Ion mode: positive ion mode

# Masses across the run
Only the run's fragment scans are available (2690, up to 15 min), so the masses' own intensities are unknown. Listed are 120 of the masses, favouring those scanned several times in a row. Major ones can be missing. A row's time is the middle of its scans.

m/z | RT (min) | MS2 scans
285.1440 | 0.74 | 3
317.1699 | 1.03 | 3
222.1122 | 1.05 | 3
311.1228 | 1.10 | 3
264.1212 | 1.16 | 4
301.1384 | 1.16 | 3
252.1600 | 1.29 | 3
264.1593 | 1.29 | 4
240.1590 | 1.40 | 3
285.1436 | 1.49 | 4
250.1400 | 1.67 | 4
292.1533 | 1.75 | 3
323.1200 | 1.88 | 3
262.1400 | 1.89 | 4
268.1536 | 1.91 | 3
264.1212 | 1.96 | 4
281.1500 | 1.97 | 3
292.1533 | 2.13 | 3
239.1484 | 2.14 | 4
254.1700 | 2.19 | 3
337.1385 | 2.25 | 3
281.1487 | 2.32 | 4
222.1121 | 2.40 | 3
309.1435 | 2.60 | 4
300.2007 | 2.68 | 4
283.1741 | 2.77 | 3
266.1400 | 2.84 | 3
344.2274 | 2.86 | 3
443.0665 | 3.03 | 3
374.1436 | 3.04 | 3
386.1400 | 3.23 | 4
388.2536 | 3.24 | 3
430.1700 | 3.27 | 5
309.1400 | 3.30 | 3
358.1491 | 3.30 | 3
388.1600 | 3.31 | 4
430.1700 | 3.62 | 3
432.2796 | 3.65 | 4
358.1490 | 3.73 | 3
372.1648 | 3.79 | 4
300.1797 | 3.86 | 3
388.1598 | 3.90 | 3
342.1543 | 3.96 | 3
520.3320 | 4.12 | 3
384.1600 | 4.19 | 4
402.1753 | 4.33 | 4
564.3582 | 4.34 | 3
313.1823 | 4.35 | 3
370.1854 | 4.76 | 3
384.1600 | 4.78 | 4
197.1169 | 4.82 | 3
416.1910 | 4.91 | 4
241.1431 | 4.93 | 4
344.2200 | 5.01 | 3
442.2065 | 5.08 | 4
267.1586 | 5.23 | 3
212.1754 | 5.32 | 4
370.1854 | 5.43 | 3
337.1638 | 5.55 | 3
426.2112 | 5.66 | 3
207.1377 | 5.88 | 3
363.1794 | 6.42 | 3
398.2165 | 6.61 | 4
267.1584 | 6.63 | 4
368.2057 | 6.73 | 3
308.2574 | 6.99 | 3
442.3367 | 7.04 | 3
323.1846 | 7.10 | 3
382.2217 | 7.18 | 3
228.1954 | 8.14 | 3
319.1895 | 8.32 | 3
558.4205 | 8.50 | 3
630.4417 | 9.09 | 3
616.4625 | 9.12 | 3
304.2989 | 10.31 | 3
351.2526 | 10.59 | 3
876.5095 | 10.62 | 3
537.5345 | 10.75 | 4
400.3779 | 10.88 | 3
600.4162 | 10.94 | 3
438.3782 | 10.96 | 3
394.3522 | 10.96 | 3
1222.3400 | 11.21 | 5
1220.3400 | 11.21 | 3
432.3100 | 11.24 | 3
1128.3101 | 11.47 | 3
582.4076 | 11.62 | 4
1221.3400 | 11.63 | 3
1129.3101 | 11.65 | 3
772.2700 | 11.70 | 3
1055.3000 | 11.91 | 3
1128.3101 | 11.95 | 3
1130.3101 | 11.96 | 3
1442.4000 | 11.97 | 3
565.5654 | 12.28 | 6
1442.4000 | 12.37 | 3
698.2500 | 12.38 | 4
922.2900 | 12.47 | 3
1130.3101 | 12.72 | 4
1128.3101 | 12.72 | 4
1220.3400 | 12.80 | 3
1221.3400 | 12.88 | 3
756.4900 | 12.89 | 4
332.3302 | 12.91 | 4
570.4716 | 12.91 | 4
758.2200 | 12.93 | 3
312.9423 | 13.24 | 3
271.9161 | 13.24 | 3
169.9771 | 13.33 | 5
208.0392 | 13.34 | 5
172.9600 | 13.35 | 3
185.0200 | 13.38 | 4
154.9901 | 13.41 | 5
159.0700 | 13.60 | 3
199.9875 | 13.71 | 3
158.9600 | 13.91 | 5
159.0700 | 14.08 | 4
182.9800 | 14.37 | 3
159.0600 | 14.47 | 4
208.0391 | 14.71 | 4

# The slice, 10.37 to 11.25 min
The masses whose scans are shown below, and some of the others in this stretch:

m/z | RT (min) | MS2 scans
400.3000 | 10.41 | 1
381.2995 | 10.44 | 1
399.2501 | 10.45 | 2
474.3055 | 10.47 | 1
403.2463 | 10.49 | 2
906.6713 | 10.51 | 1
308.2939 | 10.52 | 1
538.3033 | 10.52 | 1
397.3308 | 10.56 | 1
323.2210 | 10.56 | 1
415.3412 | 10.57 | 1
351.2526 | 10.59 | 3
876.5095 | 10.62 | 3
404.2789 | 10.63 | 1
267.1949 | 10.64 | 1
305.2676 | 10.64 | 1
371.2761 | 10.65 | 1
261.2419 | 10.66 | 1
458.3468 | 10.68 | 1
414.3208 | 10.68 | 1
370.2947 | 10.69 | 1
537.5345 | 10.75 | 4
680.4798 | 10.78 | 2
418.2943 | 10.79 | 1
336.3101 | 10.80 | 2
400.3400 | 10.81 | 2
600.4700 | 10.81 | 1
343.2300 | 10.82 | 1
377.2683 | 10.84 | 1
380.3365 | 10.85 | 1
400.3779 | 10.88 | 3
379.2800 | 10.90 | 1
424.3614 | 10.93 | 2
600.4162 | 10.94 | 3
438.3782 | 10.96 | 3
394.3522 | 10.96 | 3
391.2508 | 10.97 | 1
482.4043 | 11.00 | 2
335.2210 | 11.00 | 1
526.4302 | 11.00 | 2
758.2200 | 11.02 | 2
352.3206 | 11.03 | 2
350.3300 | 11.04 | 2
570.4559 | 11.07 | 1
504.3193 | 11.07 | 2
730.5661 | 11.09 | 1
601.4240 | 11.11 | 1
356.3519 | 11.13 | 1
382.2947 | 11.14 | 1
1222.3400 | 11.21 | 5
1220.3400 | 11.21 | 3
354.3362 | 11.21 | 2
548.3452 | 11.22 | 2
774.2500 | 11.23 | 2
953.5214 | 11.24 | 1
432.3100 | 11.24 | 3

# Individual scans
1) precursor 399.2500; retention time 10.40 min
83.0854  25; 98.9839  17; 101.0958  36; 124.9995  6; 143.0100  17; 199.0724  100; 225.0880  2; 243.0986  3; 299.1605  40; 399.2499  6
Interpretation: [M+H]+ of Tri(butoxyethyl)phosphate (C18H39O7P); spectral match. CCCCOCCOP(=O)(OCCOCCCC)OCCOCCCC. Belongs to Organic phosphoric acids and derivatives.
Peak assignments:
  399.2499: C18H40O7P+ (precursor)
  299.1605: C12H28O6P+
  243.0986: C8H20O6P+
  225.0880: C8H18O5P+
  199.0724: C6H16O5P+
  143.0100: C2H8O5P+
  124.9995: C2H6O4P+
  101.0958: C6H13O+
  98.9839: H4O4P+
  83.0854: C6H11+

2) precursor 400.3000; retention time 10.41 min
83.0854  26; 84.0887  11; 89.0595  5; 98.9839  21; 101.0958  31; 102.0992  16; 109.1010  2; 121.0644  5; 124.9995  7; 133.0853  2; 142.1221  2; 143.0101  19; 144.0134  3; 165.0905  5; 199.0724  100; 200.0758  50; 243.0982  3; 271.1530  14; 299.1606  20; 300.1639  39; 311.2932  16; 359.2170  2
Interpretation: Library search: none. Formula: undetermined. By mass alone: 121.0644 C8H9O+, 101.0958 C6H13O+, 89.0595 C4H9O2+, 83.0854 C6H11+.

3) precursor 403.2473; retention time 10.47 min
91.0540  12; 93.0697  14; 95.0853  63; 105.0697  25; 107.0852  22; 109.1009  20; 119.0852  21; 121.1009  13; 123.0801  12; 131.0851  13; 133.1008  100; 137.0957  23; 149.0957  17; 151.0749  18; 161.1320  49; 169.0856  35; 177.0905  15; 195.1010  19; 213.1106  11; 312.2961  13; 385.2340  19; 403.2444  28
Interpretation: The ion is C24H35O5+. Confidence 1.00.
Peak assignments:
  403.2444: C24H35O5+ (precursor)
  195.1010: C11H15O3+
  177.0905: C11H13O2+
  169.0856: C9H13O3+
  161.1320: C12H17+
  151.0749: C9H11O2+
  149.0957: C10H13O+
  137.0957: C9H13O+
  131.0851: C10H11+
  123.0801: C8H11O+
  119.0852: C9H11+
  109.1009: C8H13+
  107.0852: C8H11+
  105.0697: C8H9+
  95.0853: C7H11+
  93.0697: C7H9+
  91.0540: C7H7+

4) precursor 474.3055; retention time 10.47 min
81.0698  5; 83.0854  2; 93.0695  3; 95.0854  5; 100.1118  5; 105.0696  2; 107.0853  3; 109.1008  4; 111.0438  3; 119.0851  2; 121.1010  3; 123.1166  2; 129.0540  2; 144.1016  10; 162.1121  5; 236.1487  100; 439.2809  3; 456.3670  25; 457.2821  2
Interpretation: Best ion formula, uncertain: C24H44NO8+. Confidence 0.77.
Peak assignments:
  236.1487: C10H22NO5+
  162.1121: C7H16NO3+
  144.1016: C7H14NO2+
  109.1008: C8H13+
  100.1118: C6H14N+
  95.0854: C7H11+
  81.0698: C6H9+

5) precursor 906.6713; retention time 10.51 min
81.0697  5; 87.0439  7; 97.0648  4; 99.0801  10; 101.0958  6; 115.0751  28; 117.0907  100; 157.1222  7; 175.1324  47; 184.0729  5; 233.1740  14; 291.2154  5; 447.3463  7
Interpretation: [M+NH4]+ of C45H92O16, probably CC(O)COC(C)COC(C)COC(C)COC(C)COC(C)COC(C)COC(C)COC(C)COC(C)COC(C)COC(C)COC(C)COC(C)COC(C)CO. Confidence 0.77. Likely class: Organooxygen compounds.
Peak assignments:
  447.3463: C28H47O4+
  291.2154: C15H31O5+
  233.1740: C12H25O4+
  175.1324: C9H19O3+
  157.1222: C9H17O2+
  117.0907: C6H13O2+
  115.0751: C6H11O2+
  101.0958: C6H13O+
  99.0801: C6H11O+
  97.0648: C6H9O+
  87.0439: C4H7O2+
  81.0697: C6H9+
Ranked candidates for C45H92O16 [M+NH4]+:
  CC(O)COC(C)COC(C)COC(C)COC(C)COC(C)COC(C)COC(C)COC(C)COC(C)COC(C)COC(C)COC(C)COC(C)COC(C)CO: 77%
  not listed: 23%

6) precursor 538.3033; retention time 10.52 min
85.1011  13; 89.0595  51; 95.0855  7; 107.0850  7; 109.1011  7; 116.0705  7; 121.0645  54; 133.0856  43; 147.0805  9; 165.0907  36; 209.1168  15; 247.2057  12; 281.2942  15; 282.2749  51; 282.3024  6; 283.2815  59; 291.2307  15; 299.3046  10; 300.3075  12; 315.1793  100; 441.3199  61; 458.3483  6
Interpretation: Tentatively CCCCCCCCCc1ccc(OCCOCCOCCOCCOCCOS(=O)(=O)O)cc1 or a related isomer (C25H44O9S, [M+NH4]+). Confidence 0.51.
Peak assignments:
  441.3199: C25H45O6+
  315.1793: C16H27O6+
  291.2307: C19H31O2+
  247.2057: C17H27O+
  209.1168: C12H17O3+
  165.0907: C10H13O2+
  147.0805: C10H11O+
  121.0645: C8H9O+
  109.1011: C8H13+
  107.0850: C8H11+
  95.0855: C7H11+
  89.0595: C4H9O2+
  85.1011: C6H13+
Ranked candidates for C25H44O9S [M+NH4]+:
  CCCCCCCCCc1ccc(OCCOCCOCCOCCOCCOS(=O)(=O)O)cc1: 29%
  CCCCCCC(C)(C)c1ccc(OCCOCCOCCOCCOCCOS(=O)(=O)O)cc1 (in silico): 9%
  not listed: 62%

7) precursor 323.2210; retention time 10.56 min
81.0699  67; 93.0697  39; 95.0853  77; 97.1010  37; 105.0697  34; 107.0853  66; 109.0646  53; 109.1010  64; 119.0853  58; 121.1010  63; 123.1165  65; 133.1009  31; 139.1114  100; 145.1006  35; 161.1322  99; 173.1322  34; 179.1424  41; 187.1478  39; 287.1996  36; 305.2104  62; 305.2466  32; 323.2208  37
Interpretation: The ion is C19H31O4+. Confidence 1.00.
Peak assignments:
  323.2208: C19H31O4+ (precursor)
  305.2104: C19H29O3+
  287.1996: C19H27O2+
  187.1478: C14H19+
  179.1424: C12H19O+
  173.1322: C13H17+
  161.1322: C12H17+
  139.1114: C9H15O+
  123.1165: C9H15+
  119.0853: C9H11+
  109.1010: C8H13+
  109.0646: C7H9O+
  107.0853: C8H11+
  105.0697: C8H9+
  97.1010: C7H13+
  95.0853: C7H11+
  93.0697: C7H9+
  81.0699: C6H9+

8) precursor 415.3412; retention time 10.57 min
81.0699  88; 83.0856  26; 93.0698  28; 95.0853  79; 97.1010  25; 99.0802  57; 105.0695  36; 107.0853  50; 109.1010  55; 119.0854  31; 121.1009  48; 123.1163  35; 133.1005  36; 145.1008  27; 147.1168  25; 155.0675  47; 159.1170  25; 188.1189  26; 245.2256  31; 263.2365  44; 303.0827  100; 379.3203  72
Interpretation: C24H47O5+; most likely C24H46O5 as [M+H]+. No structure assigned. Confidence 0.89. Likely class: Fatty Acyls. A better scan would help confirm this.
Peak assignments:
  379.3203: C24H43O3+
  188.1189: C13H16O+•
  159.1170: C12H15+
  147.1168: C11H15+
  123.1163: C9H15+
  119.0854: C9H11+
  109.1010: C8H13+
  107.0853: C8H11+
  105.0695: C8H9+
  99.0802: C6H11O+
  97.1010: C7H13+
  95.0853: C7H11+
  93.0698: C7H9+
  83.0856: C6H11+
  81.0699: C6H9+
Ranked candidates for C24H46O5 [M+H]+:
  2,2-bis(hydroxymethyl)butyl (Z)-12-hydroxyoctadec-9-enoate, CCCCCCC(O)CC=CCCCCCCCC(=O)OCC(CC)(CO)CO: 32%
  not listed: 68%

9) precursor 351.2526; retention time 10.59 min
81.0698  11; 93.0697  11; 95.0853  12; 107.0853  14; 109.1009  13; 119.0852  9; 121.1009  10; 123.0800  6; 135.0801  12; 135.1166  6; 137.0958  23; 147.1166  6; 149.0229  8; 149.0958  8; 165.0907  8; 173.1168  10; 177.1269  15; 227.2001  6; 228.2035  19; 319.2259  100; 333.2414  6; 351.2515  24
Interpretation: C21H35O4+; most likely C21H34O4 as [M+H]+. No structure assigned. Confidence 0.85.
Peak assignments:
  351.2515: C21H35O4+ (precursor)
  333.2414: C21H33O3+
  319.2259: C20H31O3+
  227.2001: C14H27O2+
  177.1269: C12H17O+
  173.1168: C9H17O3+
  165.0907: C10H13O2+
  149.0958: C10H13O+
  149.0229: C8H5O3+
  147.1166: C11H15+
  137.0958: C9H13O+
  135.1166: C10H15+
  135.0801: C9H11O+
  123.0800: C8H11O+
  119.0852: C9H11+
  109.1009: C8H13+
  107.0853: C8H11+
  95.0853: C7H11+
  93.0697: C7H9+
  81.0698: C6H9+

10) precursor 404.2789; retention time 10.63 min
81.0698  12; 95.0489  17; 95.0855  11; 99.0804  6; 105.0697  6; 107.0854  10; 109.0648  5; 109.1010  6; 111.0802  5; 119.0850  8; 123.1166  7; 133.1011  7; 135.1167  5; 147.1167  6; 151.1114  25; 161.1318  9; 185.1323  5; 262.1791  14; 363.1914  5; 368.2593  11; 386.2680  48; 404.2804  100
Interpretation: The ion is C24H38NO4+. Confidence 0.99.
Peak assignments:
  404.2804: C24H38NO4+ (precursor)
  386.2680: C24H36NO3+
  262.1791: C16H24NO2+
  185.1323: C14H17+
  161.1318: C12H17+
  151.1114: C10H15O+
  147.1167: C11H15+
  135.1167: C10H15+
  123.1166: C9H15+
  119.0850: C9H11+
  111.0802: C7H11O+
  109.1010: C8H13+
  109.0648: C7H9O+
  107.0854: C8H11+
  105.0697: C8H9+
  99.0804: C6H11O+
  95.0855: C7H11+
  95.0489: C6H7O+
  81.0698: C6H9+

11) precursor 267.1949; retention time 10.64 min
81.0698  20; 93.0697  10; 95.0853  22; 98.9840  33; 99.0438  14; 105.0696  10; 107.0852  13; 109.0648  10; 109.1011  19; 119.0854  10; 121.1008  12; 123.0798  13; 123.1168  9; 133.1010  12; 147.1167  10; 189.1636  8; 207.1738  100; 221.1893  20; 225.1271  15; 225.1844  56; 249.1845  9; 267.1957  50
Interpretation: C16H27O3+; most likely C16H26O3 as [M+H]+. No structure assigned. Confidence 0.72.
Peak assignments:
  267.1957: C16H27O3+ (precursor)
  249.1845: C16H25O2+
  225.1844: C14H25O2+
  221.1893: C15H25O+
  207.1738: C14H23O+
  189.1636: C14H21+
  147.1167: C11H15+
  123.1168: C9H15+
  123.0798: C8H11O+
  119.0854: C9H11+
  109.1011: C8H13+
  109.0648: C7H9O+
  107.0852: C8H11+
  105.0696: C8H9+
  99.0438: C5H7O2+
  95.0853: C7H11+
  93.0697: C7H9+
  81.0698: C6H9+
Ranked candidates for C16H26O3 [M+H]+:
  CCCCCCCc1oc(CCC(=O)O)c(C)c1C (in silico): 13%
  CCCCCCc1oc(CCCC(=O)O)c(C)c1C (in silico): 3%
  not listed: 84%

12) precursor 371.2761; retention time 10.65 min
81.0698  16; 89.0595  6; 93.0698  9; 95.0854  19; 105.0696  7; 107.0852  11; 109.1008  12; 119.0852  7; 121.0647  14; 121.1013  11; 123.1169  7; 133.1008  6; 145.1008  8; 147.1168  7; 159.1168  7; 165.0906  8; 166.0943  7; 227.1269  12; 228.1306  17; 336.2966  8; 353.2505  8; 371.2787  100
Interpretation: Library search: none. Formula: undetermined. By mass alone: 159.1168 C12H15+, 147.1168 C11H15+, 123.1169 C9H15+, 121.0647 C8H9O+, 119.0852 C9H11+, 109.1008 C8H13+, 107.0852 C8H11+, 105.0696 C8H9+, 95.0854 C7H11+, 93.0698 C7H9+, 89.0595 C4H9O2+, 81.0698 C6H9+.

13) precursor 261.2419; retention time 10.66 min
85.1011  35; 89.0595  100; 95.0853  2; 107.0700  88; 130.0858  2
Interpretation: Likely 2-(2-undecoxyethoxy)ethanol, CCCCCCCCCCCOCCOCCO or a close isomer (C15H32O3, [M+H]+). Confidence 0.72.
Peak assignments:
  107.0700: C4H11O3+
  85.1011: C6H13+

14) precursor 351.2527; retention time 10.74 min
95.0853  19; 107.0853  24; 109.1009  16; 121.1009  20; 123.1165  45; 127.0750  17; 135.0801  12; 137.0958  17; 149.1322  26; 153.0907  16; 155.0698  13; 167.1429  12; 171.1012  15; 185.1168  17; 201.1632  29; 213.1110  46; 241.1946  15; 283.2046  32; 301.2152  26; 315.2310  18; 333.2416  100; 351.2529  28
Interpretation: The ion is C21H35O4+. Confidence 1.00. Likely class: Prenol lipids.
Peak assignments:
  351.2529: C21H35O4+ (precursor)
  333.2416: C21H33O3+
  315.2310: C21H31O2+
  301.2152: C20H29O2+
  283.2046: C20H27O+
  241.1946: C18H25+
  213.1110: C11H17O4+
  201.1632: C15H21+
  185.1168: C10H17O3+
  171.1012: C9H15O3+
  167.1429: C11H19O+
  155.0698: C8H11O3+
  153.0907: C9H13O2+
  149.1322: C11H17+
  137.0958: C9H13O+
  135.0801: C9H11O+
  127.0750: C7H11O2+
  123.1165: C9H15+
  109.1009: C8H13+
  107.0853: C8H11+
  95.0853: C7H11+

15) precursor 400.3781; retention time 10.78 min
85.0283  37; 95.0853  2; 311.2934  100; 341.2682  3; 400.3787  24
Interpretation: Best ion formula, uncertain: C24H50NO3+. Confidence 0.68.
Peak assignments:
  400.3787: C24H50NO3+ (precursor)
  311.2934: C20H39O2+
  85.0283: C4H5O2+

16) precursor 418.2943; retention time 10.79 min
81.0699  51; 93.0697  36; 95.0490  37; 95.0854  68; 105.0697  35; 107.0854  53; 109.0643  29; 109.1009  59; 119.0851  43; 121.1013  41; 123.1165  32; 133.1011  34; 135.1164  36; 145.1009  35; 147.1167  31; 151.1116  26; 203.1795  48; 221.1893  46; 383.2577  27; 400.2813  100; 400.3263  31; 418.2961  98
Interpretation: The ion is C25H40NO4+. Confidence 1.00.
Peak assignments:
  418.2961: C25H40NO4+ (precursor)
  383.2577: C25H35O3+
  221.1893: C15H25O+
  203.1795: C15H23+
  151.1116: C10H15O+
  147.1167: C11H15+
  135.1164: C10H15+
  123.1165: C9H15+
  119.0851: C9H11+
  109.1009: C8H13+
  109.0643: C7H9O+
  107.0854: C8H11+
  105.0697: C8H9+
  95.0854: C7H11+
  95.0490: C6H7O+
  93.0697: C7H9+
  81.0699: C6H9+

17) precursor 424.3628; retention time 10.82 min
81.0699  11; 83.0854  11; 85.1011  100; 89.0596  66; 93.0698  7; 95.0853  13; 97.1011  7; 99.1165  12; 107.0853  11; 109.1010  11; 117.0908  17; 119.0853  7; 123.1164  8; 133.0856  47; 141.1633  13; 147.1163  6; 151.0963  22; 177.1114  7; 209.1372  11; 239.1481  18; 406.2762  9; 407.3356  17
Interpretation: C22H50NO6+; most likely C22H46O6 as [M+NH4]+. No structure assigned. Confidence 0.94.
Peak assignments:
  407.3356: C22H47O6+
  239.1481: C10H23O6+
  209.1372: C9H21O5+
  151.0963: C6H15O4+
  147.1163: C11H15+
  141.1633: C10H21+
  123.1164: C9H15+
  119.0853: C9H11+
  117.0908: C6H13O2+
  109.1010: C8H13+
  107.0853: C8H11+
  99.1165: C7H15+
  97.1011: C7H13+
  95.0853: C7H11+
  93.0698: C7H9+
  85.1011: C6H13+
  83.0854: C6H11+
  81.0699: C6H9+
Ranked candidates for C22H46O6 [M+NH4]+:
  CCCCCCCCCCOCC(C)OCC(C)OCCOCCOCCO (in silico): 17%
  not listed: 83%

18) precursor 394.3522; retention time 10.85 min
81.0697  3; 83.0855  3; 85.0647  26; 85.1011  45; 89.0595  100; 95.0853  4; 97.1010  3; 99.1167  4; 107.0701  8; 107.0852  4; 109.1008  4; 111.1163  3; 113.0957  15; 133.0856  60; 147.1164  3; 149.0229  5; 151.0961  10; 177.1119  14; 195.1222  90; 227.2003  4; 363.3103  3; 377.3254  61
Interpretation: C21H48NO5+; most likely C21H44O5 as [M+NH4]+. No structure assigned. Confidence 0.97. Likely class: Organooxygen compounds.
Peak assignments:
  377.3254: C21H45O5+
  195.1222: C8H19O5+
  151.0961: C6H15O4+
  113.0957: C7H13O+
  109.1008: C8H13+
  107.0701: C4H11O3+
  99.1167: C7H15+
  85.1011: C6H13+
  85.0647: C5H9O+
Ranked candidates for C21H44O5 [M+NH4]+:
  2-[2-[2-(2-tridecoxyethoxy)ethoxy]ethoxy]ethanol, CCCCCCCCCCCCCOCCOCCOCCOCCO: 39%
  2-[2-[2-[2-(11-methyldodecoxy)ethoxy]ethoxy]ethoxy]ethanol, CC(C)CCCCCCCCCCOCCOCCOCCOCCO: 11%
  CCCCCCCCCC(C)CCOCCOCCOCCOCCO (in silico): 3%
  not listed: 47%

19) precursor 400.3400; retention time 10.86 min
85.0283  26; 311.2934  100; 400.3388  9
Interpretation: The ion is C23H46NO4+. Confidence 1.00. Likely class: Fatty Acyls.
Peak assignments:
  400.3388: C23H46NO4+ (precursor)
  311.2934: C20H39O2+
  85.0283: C4H5O2+

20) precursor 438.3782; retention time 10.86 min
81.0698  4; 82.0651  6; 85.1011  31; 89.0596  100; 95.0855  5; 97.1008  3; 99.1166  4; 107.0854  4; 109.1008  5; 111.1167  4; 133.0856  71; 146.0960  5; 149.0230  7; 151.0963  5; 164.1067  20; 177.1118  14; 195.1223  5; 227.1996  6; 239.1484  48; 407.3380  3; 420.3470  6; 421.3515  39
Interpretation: The ion is C23H52NO6+. Confidence 1.00. Likely class: Organooxygen compounds.
Peak assignments:
  421.3515: C23H49O6+
  239.1484: C10H23O6+
  227.1996: C14H27O2+
  195.1223: C8H19O5+
  164.1067: C10H14NO+
  151.0963: C6H15O4+
  109.1008: C8H13+
  107.0854: C8H11+
  95.0855: C7H11+
  85.1011: C6H13+

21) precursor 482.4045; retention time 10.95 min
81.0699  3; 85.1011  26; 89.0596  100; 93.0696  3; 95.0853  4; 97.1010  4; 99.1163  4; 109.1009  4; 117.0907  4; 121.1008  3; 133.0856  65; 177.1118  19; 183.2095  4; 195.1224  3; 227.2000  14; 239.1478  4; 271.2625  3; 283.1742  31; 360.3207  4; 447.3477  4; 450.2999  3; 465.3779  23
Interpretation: C25H56NO7+; most likely C25H52O7 as [M+NH4]+. No structure assigned. Confidence 0.97. Likely class: Organooxygen compounds.
Peak assignments:
  465.3779: C25H53O7+
  283.1742: C12H27O7+
  227.2000: C14H27O2+
  117.0907: C6H13O2+
  109.1009: C8H13+
  85.1011: C6H13+

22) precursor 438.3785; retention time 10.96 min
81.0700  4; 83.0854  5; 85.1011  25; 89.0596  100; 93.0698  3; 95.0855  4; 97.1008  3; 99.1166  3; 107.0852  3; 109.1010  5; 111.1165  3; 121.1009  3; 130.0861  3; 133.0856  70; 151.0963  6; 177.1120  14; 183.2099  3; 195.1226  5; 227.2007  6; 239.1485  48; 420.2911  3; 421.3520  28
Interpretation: C23H52NO6+; most likely C23H48O6 as [M+NH4]+. No structure assigned. Confidence 0.98. Likely class: Organooxygen compounds.
Peak assignments:
  421.3520: C23H49O6+
  239.1485: C10H23O6+
  227.2007: C14H27O2+
  195.1226: C8H19O5+
  151.0963: C6H15O4+
  109.1010: C8H13+
  85.1011: C6H13+
  83.0854: C6H11+
  81.0700: C6H9+

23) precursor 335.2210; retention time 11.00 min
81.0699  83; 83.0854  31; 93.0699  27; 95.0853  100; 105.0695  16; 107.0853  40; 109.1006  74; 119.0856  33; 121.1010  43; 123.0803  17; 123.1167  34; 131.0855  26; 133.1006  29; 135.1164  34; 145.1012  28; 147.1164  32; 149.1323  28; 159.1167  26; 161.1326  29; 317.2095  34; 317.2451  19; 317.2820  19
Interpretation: The ion is C20H31O4+. A better scan would help confirm this. Confidence 0.98.
Peak assignments:
  317.2095: C20H29O3+
  161.1326: C12H17+
  159.1167: C12H15+
  149.1323: C11H17+
  147.1164: C11H15+
  135.1164: C10H15+
  131.0855: C10H11+
  123.1167: C9H15+
  123.0803: C8H11O+
  119.0856: C9H11+
  109.1006: C8H13+
  107.0853: C8H11+
  105.0695: C8H9+
  95.0853: C7H11+
  93.0699: C7H9+
  83.0854: C6H11+
  81.0699: C6H9+

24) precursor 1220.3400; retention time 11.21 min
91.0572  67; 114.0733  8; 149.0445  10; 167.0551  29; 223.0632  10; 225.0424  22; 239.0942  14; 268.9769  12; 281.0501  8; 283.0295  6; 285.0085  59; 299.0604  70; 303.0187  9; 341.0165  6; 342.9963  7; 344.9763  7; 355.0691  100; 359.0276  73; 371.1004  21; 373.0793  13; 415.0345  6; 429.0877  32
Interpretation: Likely siloxane background ion. Confidence 0.95.

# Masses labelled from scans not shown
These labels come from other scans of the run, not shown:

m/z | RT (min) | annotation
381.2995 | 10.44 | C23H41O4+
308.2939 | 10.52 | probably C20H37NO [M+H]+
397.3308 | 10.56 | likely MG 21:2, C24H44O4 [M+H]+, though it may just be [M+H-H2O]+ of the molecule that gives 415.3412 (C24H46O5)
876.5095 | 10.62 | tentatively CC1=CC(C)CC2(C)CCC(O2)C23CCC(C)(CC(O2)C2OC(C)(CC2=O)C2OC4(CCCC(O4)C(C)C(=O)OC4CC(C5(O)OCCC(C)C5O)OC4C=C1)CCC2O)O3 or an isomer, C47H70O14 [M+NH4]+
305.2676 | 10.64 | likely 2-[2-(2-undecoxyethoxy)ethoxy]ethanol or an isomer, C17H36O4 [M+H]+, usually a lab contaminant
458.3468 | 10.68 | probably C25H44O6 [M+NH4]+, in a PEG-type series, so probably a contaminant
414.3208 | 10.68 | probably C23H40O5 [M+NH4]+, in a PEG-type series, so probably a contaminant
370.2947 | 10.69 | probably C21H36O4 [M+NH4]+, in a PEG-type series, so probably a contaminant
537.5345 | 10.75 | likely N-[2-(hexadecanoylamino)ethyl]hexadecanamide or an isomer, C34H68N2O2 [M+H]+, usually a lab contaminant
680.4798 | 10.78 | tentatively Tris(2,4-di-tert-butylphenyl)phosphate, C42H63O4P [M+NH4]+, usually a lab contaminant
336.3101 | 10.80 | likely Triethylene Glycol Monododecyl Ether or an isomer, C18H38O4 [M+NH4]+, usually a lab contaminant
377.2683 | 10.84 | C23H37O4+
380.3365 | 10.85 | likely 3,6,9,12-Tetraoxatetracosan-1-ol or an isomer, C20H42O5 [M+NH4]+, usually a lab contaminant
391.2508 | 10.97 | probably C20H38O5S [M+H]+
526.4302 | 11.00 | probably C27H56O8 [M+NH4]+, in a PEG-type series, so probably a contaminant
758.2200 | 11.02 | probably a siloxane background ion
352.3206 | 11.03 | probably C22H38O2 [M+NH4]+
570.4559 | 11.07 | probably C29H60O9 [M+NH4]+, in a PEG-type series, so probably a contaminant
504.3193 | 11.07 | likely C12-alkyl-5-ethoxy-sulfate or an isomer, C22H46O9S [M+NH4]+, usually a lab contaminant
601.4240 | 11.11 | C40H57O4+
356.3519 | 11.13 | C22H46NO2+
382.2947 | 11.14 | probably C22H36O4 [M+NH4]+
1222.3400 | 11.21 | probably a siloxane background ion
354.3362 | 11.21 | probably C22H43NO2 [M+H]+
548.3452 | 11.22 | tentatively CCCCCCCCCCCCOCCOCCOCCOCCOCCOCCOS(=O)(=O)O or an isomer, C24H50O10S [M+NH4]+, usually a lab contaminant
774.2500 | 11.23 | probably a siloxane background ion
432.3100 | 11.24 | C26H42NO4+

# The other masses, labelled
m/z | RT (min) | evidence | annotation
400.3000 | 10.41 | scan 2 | unassigned
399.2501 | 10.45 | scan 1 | putatively Tri(butoxyethyl)phosphate, C18H39O7P [M+H]+, usually a lab contaminant
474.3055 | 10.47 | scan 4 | tentatively C24H44NO8+
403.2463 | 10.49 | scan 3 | C24H35O5+
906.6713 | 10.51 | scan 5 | likely CC(O)COC(C)COC(C)COC(C)COC(C)COC(C)COC(C)COC(C)COC(C)COC(C)COC(C)COC(C)COC(C)COC(C)COC(C)CO, C45H92O16 [M+NH4]+, usually a lab contaminant
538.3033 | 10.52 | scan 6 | tentatively CCCCCCCCCc1ccc(OCCOCCOCCOCCOCCOS(=O)(=O)O)cc1 or an isomer, C25H44O9S [M+NH4]+, usually a lab contaminant
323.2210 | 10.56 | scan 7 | C19H31O4+
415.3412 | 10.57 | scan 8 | probably C24H46O5 [M+H]+
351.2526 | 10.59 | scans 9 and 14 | probably C21H34O4 [M+H]+
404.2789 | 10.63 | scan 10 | C24H38NO4+
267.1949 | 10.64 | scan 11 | probably C16H26O3 [M+H]+
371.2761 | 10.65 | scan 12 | unassigned
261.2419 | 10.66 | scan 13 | likely 2-(2-undecoxyethoxy)ethanol or an isomer, C15H32O3 [M+H]+, usually a lab contaminant
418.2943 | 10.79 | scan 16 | C25H40NO4+
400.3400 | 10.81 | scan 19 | C23H46NO4+
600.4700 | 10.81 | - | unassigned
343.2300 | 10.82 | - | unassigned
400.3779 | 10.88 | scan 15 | tentatively C24H50NO3+
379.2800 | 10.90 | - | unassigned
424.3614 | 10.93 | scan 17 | probably C22H46O6 [M+NH4]+, in a PEG-type series, so probably a contaminant
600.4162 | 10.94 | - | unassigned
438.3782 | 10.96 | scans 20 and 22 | probably C23H48O6 [M+NH4]+, in a PEG-type series, so probably a contaminant
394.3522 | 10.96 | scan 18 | probably C21H44O5 [M+NH4]+, in a PEG-type series, so probably a contaminant
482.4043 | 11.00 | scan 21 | probably C25H52O7 [M+NH4]+, in a PEG-type series, so probably a contaminant
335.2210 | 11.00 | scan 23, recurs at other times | probably C20H31O4+ (perhaps background, or a peak's tail)
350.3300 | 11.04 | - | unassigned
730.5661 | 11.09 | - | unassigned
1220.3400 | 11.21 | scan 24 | probably a siloxane background ion
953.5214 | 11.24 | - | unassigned